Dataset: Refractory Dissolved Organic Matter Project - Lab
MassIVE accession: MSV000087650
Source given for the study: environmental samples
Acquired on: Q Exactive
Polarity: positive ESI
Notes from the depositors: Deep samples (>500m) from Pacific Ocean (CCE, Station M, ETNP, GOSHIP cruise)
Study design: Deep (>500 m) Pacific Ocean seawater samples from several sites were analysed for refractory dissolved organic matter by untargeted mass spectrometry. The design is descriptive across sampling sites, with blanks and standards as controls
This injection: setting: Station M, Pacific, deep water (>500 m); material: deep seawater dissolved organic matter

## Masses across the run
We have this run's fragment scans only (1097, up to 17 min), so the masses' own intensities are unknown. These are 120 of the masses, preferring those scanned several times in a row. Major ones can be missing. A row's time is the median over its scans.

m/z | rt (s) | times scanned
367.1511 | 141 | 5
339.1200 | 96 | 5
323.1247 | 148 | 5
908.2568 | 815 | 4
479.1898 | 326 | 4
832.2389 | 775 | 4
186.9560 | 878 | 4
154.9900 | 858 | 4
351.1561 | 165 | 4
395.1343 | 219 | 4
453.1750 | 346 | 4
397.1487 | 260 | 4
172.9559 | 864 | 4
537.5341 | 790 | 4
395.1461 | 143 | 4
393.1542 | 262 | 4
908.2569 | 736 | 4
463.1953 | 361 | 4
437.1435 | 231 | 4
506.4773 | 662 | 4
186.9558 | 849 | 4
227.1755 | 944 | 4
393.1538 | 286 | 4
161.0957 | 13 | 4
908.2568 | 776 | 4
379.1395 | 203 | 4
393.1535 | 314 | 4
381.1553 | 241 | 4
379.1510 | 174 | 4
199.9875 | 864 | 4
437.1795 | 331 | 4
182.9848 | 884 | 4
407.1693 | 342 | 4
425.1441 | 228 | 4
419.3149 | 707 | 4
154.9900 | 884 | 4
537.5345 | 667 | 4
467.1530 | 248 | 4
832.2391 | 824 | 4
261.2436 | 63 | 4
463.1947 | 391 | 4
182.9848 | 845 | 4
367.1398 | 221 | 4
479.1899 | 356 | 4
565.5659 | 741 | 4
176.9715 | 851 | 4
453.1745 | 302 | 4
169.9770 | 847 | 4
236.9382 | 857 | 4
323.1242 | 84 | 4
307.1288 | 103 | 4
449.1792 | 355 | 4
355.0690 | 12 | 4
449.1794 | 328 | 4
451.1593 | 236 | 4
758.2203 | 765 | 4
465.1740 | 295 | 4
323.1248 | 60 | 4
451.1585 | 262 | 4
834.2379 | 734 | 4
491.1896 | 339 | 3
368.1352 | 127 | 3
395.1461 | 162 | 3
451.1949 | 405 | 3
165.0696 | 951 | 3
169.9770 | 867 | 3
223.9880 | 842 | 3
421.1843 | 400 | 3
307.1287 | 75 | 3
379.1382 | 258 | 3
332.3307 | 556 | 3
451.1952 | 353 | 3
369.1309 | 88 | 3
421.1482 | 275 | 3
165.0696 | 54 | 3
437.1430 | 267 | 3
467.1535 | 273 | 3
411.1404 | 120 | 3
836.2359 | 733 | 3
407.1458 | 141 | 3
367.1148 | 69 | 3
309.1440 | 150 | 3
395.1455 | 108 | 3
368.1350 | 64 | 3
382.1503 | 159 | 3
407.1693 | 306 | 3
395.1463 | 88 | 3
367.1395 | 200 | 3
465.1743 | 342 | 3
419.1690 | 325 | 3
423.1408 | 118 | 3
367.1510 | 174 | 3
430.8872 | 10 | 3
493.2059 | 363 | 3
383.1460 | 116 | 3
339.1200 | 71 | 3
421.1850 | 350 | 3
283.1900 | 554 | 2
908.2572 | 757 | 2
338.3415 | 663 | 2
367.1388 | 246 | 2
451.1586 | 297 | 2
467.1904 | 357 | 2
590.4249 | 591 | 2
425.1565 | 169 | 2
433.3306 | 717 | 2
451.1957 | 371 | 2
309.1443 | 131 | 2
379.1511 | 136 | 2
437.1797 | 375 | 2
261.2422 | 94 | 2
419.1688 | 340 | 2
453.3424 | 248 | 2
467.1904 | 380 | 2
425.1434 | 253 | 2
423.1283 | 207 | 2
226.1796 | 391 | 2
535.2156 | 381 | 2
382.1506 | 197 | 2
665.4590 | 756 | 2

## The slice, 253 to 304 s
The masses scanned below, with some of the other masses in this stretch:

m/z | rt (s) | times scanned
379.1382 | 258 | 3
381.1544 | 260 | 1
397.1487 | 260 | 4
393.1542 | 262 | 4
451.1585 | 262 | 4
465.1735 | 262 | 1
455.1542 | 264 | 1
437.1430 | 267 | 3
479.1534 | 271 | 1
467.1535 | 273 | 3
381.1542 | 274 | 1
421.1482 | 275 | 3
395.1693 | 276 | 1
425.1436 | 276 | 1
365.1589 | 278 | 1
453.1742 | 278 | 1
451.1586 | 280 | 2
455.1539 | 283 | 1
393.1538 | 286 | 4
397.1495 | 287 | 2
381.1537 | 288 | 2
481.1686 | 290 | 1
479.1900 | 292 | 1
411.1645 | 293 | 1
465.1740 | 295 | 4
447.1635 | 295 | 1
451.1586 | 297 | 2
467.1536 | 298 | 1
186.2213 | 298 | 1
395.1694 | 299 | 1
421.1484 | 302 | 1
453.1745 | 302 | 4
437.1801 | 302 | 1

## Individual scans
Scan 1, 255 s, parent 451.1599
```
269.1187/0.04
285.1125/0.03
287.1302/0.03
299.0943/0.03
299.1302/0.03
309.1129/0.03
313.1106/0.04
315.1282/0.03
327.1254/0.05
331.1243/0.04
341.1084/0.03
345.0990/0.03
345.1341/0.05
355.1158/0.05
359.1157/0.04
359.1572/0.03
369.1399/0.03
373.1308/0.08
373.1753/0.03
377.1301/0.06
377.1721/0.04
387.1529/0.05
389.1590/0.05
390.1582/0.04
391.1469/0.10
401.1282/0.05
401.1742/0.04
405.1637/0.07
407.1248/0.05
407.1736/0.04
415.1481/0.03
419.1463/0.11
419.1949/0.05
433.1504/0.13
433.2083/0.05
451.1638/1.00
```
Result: No formula scored well. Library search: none.

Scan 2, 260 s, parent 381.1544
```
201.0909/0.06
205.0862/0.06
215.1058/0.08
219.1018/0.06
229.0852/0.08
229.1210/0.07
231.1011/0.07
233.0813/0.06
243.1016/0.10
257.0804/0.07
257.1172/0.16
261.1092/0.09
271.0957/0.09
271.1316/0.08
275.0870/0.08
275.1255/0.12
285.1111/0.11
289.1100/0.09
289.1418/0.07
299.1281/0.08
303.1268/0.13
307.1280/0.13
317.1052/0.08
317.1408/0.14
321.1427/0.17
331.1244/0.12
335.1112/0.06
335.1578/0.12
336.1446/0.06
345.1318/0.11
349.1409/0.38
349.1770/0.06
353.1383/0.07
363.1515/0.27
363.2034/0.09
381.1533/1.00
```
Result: Likely formula C19H24O8 ([M+H]+, ion C19H25O8+).

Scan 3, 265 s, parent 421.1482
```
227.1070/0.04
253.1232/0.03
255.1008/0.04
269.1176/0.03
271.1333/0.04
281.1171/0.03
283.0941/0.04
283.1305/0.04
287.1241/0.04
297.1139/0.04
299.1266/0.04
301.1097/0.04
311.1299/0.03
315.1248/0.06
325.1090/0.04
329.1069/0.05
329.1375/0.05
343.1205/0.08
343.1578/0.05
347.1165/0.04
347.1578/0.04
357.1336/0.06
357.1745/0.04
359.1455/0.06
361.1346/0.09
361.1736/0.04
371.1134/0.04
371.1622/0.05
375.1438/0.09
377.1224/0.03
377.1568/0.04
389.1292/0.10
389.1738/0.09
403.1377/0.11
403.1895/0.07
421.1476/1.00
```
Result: Composition C21H25O9+; not identified further. This scan alone may not settle the call.

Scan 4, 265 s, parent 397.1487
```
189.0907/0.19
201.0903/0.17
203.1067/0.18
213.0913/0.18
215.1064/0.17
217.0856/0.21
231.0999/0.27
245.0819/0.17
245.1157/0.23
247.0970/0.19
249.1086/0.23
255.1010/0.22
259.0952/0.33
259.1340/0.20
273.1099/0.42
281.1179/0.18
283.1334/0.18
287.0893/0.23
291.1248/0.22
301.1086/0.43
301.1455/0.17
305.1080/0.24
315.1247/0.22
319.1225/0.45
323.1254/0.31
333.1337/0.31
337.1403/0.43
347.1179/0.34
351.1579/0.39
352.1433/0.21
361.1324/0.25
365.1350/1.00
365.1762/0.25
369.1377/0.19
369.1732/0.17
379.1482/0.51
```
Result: Precursor loses C6H12O6 to 217.0856. No formula scored well. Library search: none.

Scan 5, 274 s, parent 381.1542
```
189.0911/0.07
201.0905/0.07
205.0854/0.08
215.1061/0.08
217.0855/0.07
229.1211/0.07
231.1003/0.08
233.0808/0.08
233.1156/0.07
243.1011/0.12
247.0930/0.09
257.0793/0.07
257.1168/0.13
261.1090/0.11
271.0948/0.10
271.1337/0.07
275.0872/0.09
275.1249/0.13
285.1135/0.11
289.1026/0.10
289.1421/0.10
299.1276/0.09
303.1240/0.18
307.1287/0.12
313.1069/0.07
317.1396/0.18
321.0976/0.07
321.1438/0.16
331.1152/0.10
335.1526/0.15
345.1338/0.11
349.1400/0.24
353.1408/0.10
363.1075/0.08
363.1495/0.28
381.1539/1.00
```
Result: Composition C19H25O8+; not identified further. This scan alone may not settle the call.

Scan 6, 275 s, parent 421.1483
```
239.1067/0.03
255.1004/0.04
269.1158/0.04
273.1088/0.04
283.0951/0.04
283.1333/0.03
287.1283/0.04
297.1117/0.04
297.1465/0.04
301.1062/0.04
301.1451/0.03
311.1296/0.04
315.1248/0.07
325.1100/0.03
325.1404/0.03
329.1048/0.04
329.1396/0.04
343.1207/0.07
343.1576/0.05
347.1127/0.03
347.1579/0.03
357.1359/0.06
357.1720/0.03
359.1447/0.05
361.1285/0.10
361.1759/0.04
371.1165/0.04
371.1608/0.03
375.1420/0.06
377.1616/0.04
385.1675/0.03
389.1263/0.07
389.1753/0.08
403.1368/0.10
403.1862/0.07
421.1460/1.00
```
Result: Composition C21H25O9+; not identified further.

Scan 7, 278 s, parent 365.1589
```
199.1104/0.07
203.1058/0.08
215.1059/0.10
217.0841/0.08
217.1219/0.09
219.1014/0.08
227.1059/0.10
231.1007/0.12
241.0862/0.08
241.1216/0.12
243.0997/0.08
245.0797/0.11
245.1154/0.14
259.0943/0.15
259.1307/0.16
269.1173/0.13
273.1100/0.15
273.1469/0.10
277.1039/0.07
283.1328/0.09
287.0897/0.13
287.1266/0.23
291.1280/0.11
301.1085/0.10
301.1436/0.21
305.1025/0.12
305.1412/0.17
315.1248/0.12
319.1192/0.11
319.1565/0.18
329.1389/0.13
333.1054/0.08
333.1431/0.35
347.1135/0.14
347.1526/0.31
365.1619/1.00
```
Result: Precursor loses C6H10O4 to 219.1014, C6H10O5 to 203.1058. No formula scored well. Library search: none.

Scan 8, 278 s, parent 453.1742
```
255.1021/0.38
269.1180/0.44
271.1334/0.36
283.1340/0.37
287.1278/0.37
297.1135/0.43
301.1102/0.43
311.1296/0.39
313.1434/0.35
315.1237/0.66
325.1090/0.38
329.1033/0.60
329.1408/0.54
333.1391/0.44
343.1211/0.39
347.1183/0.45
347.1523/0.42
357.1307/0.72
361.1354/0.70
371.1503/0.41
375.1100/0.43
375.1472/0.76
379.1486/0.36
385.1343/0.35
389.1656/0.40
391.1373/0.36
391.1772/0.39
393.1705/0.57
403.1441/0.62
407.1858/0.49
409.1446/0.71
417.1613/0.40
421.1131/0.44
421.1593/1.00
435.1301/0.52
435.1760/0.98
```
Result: Tentative composition C22H29O10+. Another ion of the same compound would help confirm this.

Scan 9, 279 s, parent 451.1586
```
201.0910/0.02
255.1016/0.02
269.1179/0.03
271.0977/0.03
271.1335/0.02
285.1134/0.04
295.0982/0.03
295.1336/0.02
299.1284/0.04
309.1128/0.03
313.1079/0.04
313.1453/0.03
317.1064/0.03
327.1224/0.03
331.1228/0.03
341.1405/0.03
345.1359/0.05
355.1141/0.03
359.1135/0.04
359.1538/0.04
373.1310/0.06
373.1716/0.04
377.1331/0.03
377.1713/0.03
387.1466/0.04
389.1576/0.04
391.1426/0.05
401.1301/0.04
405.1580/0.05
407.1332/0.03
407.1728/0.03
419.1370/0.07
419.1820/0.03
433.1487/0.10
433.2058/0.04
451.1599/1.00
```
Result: Composition C22H27O10+; not identified further. This scan alone may not settle the call.

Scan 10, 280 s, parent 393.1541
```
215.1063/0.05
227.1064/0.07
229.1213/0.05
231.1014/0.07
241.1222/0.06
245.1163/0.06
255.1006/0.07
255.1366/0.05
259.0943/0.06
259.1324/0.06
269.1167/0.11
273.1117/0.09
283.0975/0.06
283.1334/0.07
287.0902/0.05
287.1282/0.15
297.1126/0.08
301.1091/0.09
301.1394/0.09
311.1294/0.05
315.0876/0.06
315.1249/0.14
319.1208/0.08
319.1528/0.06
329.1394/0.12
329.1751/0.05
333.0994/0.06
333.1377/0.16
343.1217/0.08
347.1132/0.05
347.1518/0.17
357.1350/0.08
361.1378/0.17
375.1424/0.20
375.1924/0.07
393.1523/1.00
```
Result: Tentative composition C20H25O8+. This scan alone may not settle the call.

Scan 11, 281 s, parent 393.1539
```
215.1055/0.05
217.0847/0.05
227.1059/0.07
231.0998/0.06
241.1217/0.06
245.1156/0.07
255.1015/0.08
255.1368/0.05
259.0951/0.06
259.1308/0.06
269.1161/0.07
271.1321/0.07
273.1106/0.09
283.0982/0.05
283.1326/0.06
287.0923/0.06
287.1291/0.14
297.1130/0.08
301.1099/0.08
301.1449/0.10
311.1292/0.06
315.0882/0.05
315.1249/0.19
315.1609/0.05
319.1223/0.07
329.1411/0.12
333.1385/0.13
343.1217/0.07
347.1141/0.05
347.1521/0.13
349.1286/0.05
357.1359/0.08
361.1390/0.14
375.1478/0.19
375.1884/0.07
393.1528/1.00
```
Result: Composition C20H25O8+; not identified further. This scan alone may not settle the call.

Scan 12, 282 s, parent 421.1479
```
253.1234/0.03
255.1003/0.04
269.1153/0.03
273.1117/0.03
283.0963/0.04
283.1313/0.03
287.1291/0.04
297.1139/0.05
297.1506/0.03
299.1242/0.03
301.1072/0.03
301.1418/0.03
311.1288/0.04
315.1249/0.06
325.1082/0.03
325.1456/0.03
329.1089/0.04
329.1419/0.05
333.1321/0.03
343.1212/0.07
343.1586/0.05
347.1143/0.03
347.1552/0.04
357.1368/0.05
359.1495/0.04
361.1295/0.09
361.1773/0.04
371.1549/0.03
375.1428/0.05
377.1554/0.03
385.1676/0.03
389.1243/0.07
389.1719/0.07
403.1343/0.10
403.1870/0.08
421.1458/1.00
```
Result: Composition C21H25O9+; not identified further. This scan alone may not settle the call.

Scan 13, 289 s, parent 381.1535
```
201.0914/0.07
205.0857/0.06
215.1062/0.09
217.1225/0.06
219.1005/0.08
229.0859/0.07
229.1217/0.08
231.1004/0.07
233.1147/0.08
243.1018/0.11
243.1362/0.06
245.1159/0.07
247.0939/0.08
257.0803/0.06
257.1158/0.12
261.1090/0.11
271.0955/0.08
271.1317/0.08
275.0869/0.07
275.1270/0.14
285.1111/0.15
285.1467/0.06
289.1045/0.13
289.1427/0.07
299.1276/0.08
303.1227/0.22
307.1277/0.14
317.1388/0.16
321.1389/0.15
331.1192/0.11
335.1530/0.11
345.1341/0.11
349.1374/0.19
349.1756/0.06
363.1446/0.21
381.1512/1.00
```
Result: Likely formula C19H24O8 ([M+H]+, ion C19H25O8+).
Assigned peaks: 381.1512 = C19H25O8+ precursor; 303.1227 = C17H19O5+ (loss of C2H6O3); 299.1276 = C18H19O4+; 289.1427 = C17H21O4+ (loss of C2H4O4); 285.1467 = C18H21O3+ (loss of CH4O5); 285.1111 = C17H17O4+; 275.1270 = C16H19O4+; 271.1317 = C17H19O3+; 271.0955 = C16H15O4+; 257.1158 = C16H17O3+; 245.1159 = C15H17O3+; 243.1362 = C16H19O2+; 231.1004 = C14H15O3+; 229.1217 = C15H17O2+; 229.0859 = C14H13O3+; 219.1005 = C13H15O3+; 217.1225 = C14H17O2+; 215.1062 = C14H15O2+; 205.0857 = C12H13O3+

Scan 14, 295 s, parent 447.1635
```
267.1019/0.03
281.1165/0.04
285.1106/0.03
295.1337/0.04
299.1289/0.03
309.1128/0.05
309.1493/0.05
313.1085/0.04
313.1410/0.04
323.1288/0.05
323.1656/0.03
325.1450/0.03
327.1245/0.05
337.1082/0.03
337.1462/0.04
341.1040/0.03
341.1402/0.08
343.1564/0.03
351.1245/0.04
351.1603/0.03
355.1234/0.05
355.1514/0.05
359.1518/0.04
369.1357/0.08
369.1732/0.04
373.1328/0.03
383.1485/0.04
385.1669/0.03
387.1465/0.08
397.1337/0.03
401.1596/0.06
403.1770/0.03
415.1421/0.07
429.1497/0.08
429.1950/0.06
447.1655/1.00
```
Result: Tentative composition C23H27O9+. Another ion of the same compound would help confirm this.

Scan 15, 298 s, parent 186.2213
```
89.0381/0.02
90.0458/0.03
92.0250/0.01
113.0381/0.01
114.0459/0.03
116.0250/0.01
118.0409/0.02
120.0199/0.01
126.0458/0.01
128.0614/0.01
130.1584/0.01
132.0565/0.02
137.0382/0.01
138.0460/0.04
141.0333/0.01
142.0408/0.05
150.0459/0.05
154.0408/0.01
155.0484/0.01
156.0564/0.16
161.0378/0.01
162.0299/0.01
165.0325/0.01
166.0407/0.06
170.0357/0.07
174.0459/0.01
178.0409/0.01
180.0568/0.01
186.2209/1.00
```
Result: Tentative composition C12H28N+. This spectrum alone may not be enough to confirm it.

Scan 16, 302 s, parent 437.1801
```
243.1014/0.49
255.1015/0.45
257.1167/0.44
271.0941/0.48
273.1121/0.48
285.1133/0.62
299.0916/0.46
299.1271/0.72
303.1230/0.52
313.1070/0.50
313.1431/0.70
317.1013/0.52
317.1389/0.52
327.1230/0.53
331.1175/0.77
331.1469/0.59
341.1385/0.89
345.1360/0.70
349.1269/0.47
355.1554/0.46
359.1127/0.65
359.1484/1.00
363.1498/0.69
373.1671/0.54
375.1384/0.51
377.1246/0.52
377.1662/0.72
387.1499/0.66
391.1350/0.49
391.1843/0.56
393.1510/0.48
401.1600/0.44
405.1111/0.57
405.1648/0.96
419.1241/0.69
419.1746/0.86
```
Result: Tentative composition C22H29O9+.

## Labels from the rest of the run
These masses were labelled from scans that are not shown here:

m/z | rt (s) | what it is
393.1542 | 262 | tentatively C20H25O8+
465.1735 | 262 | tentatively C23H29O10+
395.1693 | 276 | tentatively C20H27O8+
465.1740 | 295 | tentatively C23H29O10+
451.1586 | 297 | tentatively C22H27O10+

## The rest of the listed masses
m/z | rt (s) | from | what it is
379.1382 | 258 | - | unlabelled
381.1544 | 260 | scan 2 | probably C19H24O8 [M+H]+
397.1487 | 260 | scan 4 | unlabelled
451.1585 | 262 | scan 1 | unlabelled
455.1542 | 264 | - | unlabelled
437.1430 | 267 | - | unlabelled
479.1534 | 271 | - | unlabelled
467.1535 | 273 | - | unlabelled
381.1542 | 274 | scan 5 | probably C19H25O8+
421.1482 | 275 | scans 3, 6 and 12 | probably C21H25O9+
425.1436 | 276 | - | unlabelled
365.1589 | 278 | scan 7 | unlabelled
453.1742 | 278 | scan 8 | tentatively C22H29O10+
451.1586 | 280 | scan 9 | probably C22H27O10+
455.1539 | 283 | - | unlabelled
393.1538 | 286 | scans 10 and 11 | tentatively C20H25O8+
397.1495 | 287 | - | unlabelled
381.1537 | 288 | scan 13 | probably C19H24O8 [M+H]+
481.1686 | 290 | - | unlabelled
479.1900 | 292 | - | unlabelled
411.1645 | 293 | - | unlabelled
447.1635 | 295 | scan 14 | tentatively C23H27O9+
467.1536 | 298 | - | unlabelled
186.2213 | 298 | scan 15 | tentatively C12H28N+
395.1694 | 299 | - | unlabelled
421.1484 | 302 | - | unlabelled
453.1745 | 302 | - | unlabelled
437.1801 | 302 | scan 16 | tentatively C22H29O9+